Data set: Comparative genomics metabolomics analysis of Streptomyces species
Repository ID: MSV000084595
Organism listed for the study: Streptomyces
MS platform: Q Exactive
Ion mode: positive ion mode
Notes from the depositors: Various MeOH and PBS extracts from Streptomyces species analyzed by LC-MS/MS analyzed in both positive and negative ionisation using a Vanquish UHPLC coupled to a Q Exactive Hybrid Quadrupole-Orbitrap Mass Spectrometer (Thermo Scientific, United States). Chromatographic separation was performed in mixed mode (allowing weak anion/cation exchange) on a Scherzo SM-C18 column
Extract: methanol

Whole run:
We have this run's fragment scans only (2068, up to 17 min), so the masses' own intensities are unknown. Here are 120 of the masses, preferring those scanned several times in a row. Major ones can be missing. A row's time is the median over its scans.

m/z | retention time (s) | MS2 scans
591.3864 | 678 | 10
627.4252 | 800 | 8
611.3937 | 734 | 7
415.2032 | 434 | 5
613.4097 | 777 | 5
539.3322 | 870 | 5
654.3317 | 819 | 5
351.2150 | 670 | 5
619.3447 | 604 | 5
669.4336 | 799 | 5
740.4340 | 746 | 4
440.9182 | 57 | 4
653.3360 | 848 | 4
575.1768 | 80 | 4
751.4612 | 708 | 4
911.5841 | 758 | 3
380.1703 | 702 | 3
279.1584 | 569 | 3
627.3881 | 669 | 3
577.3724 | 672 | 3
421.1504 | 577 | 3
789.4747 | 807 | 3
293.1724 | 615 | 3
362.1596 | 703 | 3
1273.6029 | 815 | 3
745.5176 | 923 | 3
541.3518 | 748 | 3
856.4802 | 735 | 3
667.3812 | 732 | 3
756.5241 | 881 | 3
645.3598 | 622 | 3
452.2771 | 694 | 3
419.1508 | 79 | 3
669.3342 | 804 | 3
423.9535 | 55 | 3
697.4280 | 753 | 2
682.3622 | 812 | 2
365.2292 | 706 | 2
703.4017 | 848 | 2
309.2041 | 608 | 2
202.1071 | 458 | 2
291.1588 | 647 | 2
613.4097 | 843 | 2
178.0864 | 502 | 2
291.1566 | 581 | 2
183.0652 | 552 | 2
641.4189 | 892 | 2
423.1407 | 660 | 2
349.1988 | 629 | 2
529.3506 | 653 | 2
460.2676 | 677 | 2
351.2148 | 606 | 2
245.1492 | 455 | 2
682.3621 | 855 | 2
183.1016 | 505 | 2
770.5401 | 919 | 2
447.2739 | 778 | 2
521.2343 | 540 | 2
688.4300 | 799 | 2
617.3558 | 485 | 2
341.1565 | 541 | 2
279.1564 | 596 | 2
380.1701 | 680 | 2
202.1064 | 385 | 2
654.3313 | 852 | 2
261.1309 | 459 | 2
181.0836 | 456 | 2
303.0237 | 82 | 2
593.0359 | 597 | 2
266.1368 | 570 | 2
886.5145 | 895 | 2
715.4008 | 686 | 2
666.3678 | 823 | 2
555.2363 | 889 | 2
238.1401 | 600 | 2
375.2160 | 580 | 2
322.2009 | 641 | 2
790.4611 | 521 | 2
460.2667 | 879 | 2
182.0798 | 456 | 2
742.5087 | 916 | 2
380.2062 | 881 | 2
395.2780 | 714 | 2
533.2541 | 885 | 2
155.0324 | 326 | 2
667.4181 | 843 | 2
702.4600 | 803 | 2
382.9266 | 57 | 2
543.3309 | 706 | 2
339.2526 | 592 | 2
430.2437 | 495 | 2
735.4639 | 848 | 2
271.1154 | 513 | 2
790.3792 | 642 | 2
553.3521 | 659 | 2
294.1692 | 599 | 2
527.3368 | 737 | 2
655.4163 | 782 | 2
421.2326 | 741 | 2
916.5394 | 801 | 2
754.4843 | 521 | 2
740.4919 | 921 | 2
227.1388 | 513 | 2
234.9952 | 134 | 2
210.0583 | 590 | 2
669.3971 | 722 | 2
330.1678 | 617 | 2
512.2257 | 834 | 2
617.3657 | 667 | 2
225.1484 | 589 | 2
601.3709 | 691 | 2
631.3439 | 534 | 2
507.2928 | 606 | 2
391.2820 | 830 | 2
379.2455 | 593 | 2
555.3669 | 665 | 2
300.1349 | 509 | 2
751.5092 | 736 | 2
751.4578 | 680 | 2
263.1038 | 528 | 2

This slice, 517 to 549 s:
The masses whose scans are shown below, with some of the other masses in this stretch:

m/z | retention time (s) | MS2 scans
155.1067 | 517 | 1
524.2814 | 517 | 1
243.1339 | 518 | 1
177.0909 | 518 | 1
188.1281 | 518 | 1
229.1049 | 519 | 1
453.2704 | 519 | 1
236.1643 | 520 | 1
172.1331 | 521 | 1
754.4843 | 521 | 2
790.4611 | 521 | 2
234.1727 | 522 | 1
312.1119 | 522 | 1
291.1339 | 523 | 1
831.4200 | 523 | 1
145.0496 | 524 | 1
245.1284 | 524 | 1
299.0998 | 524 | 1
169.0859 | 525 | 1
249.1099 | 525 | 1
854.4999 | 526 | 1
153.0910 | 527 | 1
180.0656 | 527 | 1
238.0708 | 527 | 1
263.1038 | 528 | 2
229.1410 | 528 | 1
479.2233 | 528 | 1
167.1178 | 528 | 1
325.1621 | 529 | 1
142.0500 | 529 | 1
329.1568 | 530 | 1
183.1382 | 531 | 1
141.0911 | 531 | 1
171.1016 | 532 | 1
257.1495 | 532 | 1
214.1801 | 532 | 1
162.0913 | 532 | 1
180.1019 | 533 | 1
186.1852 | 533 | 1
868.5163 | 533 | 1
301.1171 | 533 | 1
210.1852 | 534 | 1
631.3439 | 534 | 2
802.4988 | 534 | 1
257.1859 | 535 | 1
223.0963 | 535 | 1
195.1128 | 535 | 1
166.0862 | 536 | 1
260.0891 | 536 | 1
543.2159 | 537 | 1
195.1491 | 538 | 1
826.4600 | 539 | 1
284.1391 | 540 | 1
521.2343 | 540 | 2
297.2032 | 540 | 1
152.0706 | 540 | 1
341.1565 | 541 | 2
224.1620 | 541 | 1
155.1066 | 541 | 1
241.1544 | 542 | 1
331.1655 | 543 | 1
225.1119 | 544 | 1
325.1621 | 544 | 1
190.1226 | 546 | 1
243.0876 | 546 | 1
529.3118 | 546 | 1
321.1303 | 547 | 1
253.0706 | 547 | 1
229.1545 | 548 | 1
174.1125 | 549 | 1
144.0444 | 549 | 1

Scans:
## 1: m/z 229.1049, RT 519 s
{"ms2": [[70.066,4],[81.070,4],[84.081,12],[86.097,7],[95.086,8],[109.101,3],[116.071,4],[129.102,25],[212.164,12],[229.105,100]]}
Fragments with one fitting formula: 86.097 C5H12N+, 84.081 C5H10N+, 70.066 C4H8N+. Possible markers: 86.097 (leucine or isoleucine immonium), 84.081 (lysine or pipecolate immonium), 70.066 (proline immonium).

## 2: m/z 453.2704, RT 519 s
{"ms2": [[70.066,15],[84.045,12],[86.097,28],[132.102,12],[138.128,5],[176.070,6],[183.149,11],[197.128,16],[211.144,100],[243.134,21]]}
Assigned ions: 243.134 C11H19N2O4+, 211.144 C11H19N2O2+, 197.128 C10H17N2O2+, 132.102 C6H14NO2+, 86.097 C5H12N+, 70.066 C4H8N+. Best ion formula, uncertain: C22H37N4O6+.

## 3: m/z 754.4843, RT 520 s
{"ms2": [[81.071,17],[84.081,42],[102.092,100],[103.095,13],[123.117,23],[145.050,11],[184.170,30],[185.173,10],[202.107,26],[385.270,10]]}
Fragments with one fitting formula: 145.050 C6H9O4+, 123.117 C9H15+, 102.092 C5H12NO+, 84.081 C5H10N+, 81.071 C6H9+. Possible markers: 84.081 (lysine or pipecolate immonium).

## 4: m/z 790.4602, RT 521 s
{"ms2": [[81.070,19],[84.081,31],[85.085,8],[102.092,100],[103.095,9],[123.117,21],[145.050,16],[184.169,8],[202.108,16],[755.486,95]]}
Fragments with one fitting formula: 145.050 C6H9O4+, 123.117 C9H15+, 102.092 C5H12NO+, 84.081 C5H10N+, 81.070 C6H9+. Possible markers: 84.081 (lysine or pipecolate immonium).

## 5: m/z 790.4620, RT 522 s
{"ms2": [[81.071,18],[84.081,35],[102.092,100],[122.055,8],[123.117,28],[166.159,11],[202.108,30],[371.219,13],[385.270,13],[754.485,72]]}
Fragments with one fitting formula: 166.159 C11H20N+, 123.117 C9H15+, 102.092 C5H12NO+, 84.081 C5H10N+, 81.071 C6H9+. Possible markers: 84.081 (lysine or pipecolate immonium).

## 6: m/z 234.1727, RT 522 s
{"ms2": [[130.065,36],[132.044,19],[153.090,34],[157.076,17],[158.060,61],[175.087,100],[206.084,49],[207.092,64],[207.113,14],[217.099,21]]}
Unassigned.

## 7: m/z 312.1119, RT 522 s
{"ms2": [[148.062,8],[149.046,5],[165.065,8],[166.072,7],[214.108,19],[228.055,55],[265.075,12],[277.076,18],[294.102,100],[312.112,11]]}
Losses from the precursor: H2O to 294.102, H2O + NH3 to 277.076. Assigned ions: 294.102 C12H16N5O2S+, 228.055 C7H10N5O2S+. Likely formula C12H17N5O3S ([M+H]+, ion C12H18N5O3S+).

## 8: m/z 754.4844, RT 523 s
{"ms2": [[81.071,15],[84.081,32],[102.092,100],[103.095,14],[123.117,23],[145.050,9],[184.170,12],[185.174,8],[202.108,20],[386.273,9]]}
Fragments with one fitting formula: 145.050 C6H9O4+, 123.117 C9H15+, 102.092 C5H12NO+, 84.081 C5H10N+, 81.071 C6H9+. Possible markers: 84.081 (lysine or pipecolate immonium). Tentative formulas, best first: C39H68N3O11+ 0.27.

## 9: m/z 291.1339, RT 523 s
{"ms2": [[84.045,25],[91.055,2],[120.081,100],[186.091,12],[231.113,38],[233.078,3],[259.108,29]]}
Losses from the precursor: CH4O to 259.108, C2H4O2 to 231.113. Assigned product ions: 259.108 C14H15N2O3+, 231.113 C13H15N2O2+, 120.081 C8H10N+, 84.045 C4H6NO+. Tentatively COC(=O)CCC1NC(=O)C(Cc2ccccc2)NC1=O or a related isomer (C15H18N2O4, [M+H]+).

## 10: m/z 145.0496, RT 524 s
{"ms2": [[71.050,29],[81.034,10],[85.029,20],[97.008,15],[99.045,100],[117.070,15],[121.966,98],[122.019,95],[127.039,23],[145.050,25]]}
Losses from the precursor: H2O to 127.039, CH2O2 to 99.045, C2H4O2 to 85.029, C2H2O3 to 71.050. Fragments: 127.039 C6H7O3+, 99.045 C5H7O2+, 85.029 C4H5O2+, 71.050 C4H7O+. The ion is C6H9O4+.

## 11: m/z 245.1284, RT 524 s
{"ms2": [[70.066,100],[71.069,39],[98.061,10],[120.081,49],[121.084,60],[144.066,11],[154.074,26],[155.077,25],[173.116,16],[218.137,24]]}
[M+H]+ of C14H16N2O2; probably cyclo(L-Phe-D-Pro), O=C1NC(Cc2ccccc2)C(=O)N2CCCC12 or a near isomer. Much of the strong signal is not assigned to this ion.

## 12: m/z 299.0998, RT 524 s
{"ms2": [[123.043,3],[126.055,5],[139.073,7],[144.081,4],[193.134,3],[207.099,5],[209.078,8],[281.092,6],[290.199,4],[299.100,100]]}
Fragments with one fitting formula: 144.081 C10H10N+, 126.055 C6H8NO2+.

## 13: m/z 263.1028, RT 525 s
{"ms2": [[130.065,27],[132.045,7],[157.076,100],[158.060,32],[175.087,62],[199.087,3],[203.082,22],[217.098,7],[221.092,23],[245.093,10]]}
Fragment formulas: 175.087 C10H11N2O+, 158.060 C10H8NO+, 157.076 C10H9N2+, 130.065 C9H8N+. Likely formula C13H14N2O4 ([M+H]+, ion C13H15N2O4+).
Possible structures for C13H14N2O4 [M+H]+ (probability): 40% CC(=O)N1C(C(=O)O)CC2(O)c3ccccc3NC12; 16% 2-acetamido-3-(2-oxo-1,3-dihydroindol-3-yl)propanoic acid, CC(=O)NC(CC1C(=O)Nc2ccccc21)C(=O)O; 44% none of these

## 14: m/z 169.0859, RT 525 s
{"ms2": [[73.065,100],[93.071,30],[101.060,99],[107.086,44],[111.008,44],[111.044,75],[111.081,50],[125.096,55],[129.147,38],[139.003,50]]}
Losses from the precursor: CO2 to 125.096. Fragments with one fitting formula: 125.096 C8H13O+, 111.081 C7H11O+, 111.044 C6H7O2+, 101.060 C5H9O2+, 73.065 C4H9O+.

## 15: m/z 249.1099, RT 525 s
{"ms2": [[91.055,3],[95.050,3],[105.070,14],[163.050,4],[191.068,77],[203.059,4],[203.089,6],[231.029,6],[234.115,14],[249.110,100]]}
Fragment formulas: 191.068 C9H12NaO3+, 105.070 C8H9+. Best ion formula, uncertain: C12H18NaO4+.

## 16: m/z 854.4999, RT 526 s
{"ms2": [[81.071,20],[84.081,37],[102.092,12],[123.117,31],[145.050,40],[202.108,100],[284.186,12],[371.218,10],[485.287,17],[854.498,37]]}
Fragments with one fitting formula: 145.050 C6H9O4+, 123.117 C9H15+, 102.092 C5H12NO+, 84.081 C5H10N+, 81.071 C6H9+. Possible markers: 84.081 (lysine or pipecolate immonium).

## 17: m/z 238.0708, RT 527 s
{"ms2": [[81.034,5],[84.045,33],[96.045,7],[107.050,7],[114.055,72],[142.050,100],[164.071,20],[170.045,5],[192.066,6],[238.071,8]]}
Losses from the precursor: C2H2O3 to 164.071. Peaks explained: 142.050 C6H8NO3+, 114.055 C5H8NO2+, 84.045 C4H6NO+. Tentatively O=C(CN1C(=O)CCC1C(=O)O)c1ccco1 (C11H11NO5, [M+H]+).
Possible structures for C11H11NO5 [M+H]+ (probability): 69% O=C(CN1C(=O)CCC1C(=O)O)c1ccco1; 31% none of these

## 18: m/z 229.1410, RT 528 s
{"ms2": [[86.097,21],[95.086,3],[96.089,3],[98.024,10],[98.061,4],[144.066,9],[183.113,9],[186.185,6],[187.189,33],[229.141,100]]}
Fragments with one fitting formula: 86.097 C5H12N+. Possible markers: 86.097 (leucine or isoleucine immonium).

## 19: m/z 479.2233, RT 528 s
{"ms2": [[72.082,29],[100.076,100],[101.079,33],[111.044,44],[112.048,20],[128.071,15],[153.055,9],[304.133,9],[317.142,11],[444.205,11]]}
Best ion formula, uncertain: C20H35N2O11+. This ion alone may not settle the call.

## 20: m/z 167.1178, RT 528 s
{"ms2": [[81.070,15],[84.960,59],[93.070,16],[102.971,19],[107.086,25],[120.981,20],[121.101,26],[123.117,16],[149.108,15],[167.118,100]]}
Losses from the precursor: H2O to 149.108. Assigned product ions: 107.086 C8H11+, 93.070 C7H9+, 81.070 C6H9+. Best ion formula, uncertain: C9H15N2O+.

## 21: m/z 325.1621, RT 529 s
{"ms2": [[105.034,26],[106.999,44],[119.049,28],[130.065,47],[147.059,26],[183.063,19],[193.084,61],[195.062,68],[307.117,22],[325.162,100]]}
Fragments with one fitting formula: 130.065 C9H8N+. Possible markers: 130.065 (indole methylene).

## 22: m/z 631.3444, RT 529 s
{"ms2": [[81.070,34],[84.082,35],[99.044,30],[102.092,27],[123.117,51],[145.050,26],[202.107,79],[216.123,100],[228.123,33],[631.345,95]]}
Fragments with one fitting formula: 145.050 C6H9O4+, 123.117 C9H15+, 102.092 C5H12NO+, 99.044 C5H7O2+, 81.070 C6H9+.

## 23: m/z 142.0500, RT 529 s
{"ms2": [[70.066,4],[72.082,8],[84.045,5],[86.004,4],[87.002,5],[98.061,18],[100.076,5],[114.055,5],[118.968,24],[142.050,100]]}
Losses from the precursor: CO to 114.055, CO2 to 98.061. The ion is C6H8NO3+. This scan alone may not settle the call.

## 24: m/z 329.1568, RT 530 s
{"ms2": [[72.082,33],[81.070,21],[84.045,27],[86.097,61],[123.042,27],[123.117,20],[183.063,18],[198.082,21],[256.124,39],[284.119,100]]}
Fragments with one fitting formula: 123.117 C9H15+, 86.097 C5H12N+, 84.045 C4H6NO+, 81.070 C6H9+. Possible markers: 86.097 (leucine or isoleucine immonium), 84.045 (glutamate or glutamine fragment).

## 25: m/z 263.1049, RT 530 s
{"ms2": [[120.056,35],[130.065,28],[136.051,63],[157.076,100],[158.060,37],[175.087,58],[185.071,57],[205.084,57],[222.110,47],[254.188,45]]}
Fragments with one fitting formula: 157.076 C10H9N2+, 130.065 C9H8N+, 120.056 C6H6N3+. Possible markers: 130.065 (indole methylene).

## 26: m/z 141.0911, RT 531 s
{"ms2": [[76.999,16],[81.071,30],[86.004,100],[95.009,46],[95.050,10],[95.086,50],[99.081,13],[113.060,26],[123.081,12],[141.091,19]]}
Losses from the precursor: C2H4 to 113.060, C2H2O to 99.081, CH2O2 to 95.086, C2H4O2 to 81.071. Fragment formulas: 113.060 C6H9O2+, 99.081 C6H11O+, 95.086 C7H11+, 81.071 C6H9+. Likely formula C8H12O2 ([M+H]+, ion C8H13O2+).

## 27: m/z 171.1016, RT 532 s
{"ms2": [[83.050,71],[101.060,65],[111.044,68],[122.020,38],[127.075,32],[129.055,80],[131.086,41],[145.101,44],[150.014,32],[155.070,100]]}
Losses from the precursor: C3H6 to 129.055. Fragments with one fitting formula: 155.070 C8H11O3+, 129.055 C6H9O3+, 111.044 C6H7O2+, 101.060 C5H9O2+, 83.050 C5H7O+.

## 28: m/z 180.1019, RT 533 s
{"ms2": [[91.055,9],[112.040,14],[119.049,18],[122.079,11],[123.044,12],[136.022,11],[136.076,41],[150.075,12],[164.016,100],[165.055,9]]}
Losses from the precursor: C5H8 to 112.040. Assigned product ions: 136.076 C8H10NO+, 119.049 C8H7O+, 112.040 C5H6NO2+. Likely formula C10H13NO2 ([M+H]+, ion C10H14NO2+). Much of the strong signal is not assigned to this ion.

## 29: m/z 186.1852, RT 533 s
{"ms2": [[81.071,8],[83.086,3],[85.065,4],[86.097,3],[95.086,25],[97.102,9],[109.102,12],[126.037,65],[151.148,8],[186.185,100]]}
Losses from the precursor: H2O + NH3 to 151.148. Fragment formulas: 151.148 C11H19+, 109.102 C8H13+, 97.102 C7H13+, 95.086 C7H11+, 85.065 C5H9O+, 81.071 C6H9+. The ion is C11H24NO+.

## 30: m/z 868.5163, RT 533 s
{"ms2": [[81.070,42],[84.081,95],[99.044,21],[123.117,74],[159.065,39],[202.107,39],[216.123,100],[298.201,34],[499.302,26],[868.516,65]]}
Fragments with one fitting formula: 159.065 C7H11O4+, 123.117 C9H15+, 99.044 C5H7O2+, 84.081 C5H10N+, 81.070 C6H9+. Possible markers: 84.081 (lysine or pipecolate immonium).

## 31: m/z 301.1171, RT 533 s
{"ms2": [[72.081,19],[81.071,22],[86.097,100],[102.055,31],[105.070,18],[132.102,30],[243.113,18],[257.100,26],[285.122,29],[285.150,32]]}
Best ion formula, uncertain: C16H17N2O4+. This scan alone may not settle the call.

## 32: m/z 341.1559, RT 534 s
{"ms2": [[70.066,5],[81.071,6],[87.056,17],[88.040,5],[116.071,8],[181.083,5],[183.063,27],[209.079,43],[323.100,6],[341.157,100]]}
Fragments with one fitting formula: 116.071 C5H10NO2+, 88.040 C3H6NO2+, 87.056 C3H7N2O+, 81.071 C6H9+. Tentative formulas, best first: C13H21N6O5+ 0.26.

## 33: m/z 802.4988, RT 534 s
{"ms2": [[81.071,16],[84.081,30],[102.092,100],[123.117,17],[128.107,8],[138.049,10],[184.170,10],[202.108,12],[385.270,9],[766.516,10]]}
Fragments with one fitting formula: 128.107 C7H14NO+, 123.117 C9H15+, 102.092 C5H12NO+, 84.081 C5H10N+, 81.071 C6H9+. Possible markers: 84.081 (lysine or pipecolate immonium).

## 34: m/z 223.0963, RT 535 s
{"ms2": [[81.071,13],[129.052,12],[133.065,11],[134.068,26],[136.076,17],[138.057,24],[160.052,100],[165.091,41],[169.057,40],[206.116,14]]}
Fragment formulas: 165.091 C10H13O2+, 81.071 C6H9+. Likely formula C12H14O4 ([M+H]+, ion C12H15O4+).
Possible structures for C12H14O4 [M+H]+ (probability): 7% Apiole, C=CCc1cc(OC)c2c(c1OC)OCO2; 5% methyl-3,4-dimethoxycinnamate, COC(=O)C=Cc1ccc(OC)c(OC)c1; 88% none of these

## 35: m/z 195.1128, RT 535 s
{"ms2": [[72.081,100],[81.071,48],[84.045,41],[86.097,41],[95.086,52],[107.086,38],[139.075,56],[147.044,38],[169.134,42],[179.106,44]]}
Assigned ions: 139.075 C8H11O2+, 72.081 C4H10N+. Best ion formula, uncertain: C10H15N2O2+.

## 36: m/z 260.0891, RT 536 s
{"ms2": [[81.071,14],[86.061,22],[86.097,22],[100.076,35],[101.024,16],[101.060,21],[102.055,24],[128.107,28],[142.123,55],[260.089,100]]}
Best ion formula, uncertain: C12H15NNaO4+. This ion alone may not settle the call.

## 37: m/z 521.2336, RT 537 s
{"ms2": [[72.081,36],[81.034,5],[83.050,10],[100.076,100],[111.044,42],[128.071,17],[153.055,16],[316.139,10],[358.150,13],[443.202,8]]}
Assigned product ions: 128.071 C6H10NO2+, 111.044 C6H7O2+, 100.076 C5H10NO+, 72.081 C4H10N+. Likely formula C22H36N2O12 ([M+H]+, ion C22H37N2O12+).

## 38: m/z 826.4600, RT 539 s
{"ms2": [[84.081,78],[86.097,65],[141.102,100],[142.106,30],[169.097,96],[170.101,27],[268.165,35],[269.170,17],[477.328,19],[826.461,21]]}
Fragments with one fitting formula: 141.102 C7H13N2O+, 86.097 C5H12N+, 84.081 C5H10N+. Possible markers: 86.097 (leucine or isoleucine immonium), 84.081 (lysine or pipecolate immonium).

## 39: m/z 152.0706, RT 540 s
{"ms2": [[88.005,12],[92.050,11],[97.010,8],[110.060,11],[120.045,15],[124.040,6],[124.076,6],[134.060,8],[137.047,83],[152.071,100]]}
Peaks explained: 120.045 C7H6NO+, 92.050 C6H6N+. The ion is C8H10NO2+.

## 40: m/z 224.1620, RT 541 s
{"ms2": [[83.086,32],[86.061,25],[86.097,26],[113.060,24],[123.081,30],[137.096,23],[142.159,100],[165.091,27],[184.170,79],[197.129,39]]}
Fragments with one fitting formula: 142.159 C9H20N+, 86.097 C5H12N+, 86.061 C4H8NO+, 83.086 C6H11+. Possible markers: 86.097 (leucine or isoleucine immonium).

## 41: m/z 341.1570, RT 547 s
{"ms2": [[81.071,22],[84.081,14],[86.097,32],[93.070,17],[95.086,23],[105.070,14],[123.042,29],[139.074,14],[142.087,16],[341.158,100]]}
Fragments with one fitting formula: 142.087 C7H12NO2+, 95.086 C7H11+, 93.070 C7H9+, 86.097 C5H12N+, 81.071 C6H9+. Possible markers: 86.097 (leucine or isoleucine immonium).

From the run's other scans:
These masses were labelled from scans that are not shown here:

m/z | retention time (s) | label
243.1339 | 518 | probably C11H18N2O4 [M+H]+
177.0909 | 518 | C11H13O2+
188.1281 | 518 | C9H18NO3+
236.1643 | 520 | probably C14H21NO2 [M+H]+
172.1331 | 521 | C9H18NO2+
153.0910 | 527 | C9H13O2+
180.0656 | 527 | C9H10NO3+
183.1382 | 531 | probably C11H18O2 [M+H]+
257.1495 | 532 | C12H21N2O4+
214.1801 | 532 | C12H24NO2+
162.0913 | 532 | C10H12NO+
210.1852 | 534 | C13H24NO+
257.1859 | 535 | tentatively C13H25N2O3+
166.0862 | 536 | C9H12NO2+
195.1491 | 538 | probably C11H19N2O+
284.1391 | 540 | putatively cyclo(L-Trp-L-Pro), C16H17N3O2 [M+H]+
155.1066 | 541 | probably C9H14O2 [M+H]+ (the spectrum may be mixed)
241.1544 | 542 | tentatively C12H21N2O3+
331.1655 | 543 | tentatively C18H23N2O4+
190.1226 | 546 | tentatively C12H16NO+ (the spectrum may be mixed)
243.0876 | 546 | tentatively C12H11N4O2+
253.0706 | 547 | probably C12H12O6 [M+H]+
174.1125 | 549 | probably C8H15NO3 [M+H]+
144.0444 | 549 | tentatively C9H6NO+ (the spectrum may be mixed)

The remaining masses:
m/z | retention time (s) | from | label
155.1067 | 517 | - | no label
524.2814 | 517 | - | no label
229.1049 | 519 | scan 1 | no label
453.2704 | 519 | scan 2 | tentatively C22H37N4O6+
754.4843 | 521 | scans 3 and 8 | no label
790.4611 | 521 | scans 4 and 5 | no label
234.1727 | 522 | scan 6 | no label
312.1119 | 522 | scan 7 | probably C12H17N5O3S [M+H]+
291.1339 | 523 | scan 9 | tentatively COC(=O)CCC1NC(=O)C(Cc2ccccc2)NC1=O or an isomer, C15H18N2O4 [M+H]+
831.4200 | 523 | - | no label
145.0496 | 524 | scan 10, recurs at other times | probably C6H9O4+ (perhaps background, or a peak's tail)
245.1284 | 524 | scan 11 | likely cyclo(L-Phe-D-Pro) or an isomer, C14H16N2O2 [M+H]+ (the spectrum may be mixed)
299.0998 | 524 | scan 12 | no label
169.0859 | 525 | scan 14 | no label
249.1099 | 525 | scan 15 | tentatively C12H18NaO4+
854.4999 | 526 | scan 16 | no label
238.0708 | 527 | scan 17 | tentatively O=C(CN1C(=O)CCC1C(=O)O)c1ccco1, C11H11NO5 [M+H]+
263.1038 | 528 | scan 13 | probably C13H14N2O4 [M+H]+
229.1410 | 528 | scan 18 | no label
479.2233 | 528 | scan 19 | tentatively C20H35N2O11+
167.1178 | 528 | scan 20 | tentatively C9H15N2O+
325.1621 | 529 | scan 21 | no label
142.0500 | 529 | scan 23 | probably C6H8NO3+
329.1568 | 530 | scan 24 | no label
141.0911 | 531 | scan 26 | probably C8H12O2 [M+H]+
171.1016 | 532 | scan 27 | no label
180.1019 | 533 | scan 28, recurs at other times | probably C10H13NO2 [M+H]+ (the spectrum may be mixed) (perhaps background, or a peak's tail)
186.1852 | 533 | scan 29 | probably C11H24NO+
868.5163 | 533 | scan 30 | no label
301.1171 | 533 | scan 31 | tentatively C16H17N2O4+
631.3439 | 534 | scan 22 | no label
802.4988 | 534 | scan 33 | no label
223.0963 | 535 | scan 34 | probably C12H14O4 [M+H]+
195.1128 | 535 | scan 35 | tentatively C10H15N2O2+
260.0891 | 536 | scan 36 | tentatively C12H15NNaO4+
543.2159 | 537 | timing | probably [M+Na]+ of the molecule that gives 521.2343 (C22H36N2O12)
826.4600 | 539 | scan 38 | no label
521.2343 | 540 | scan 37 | probably C22H36N2O12 [M+H]+
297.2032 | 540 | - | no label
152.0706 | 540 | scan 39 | C8H10NO2+
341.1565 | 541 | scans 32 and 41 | no label
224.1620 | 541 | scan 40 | no label
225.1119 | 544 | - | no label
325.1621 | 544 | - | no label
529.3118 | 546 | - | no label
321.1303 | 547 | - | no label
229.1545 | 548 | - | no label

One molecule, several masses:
- At 540 s, 2 masses probably come from one molecule, C22H36N2O12: 521.2343 [M+H]+ and 543.2159 [M+Na]+.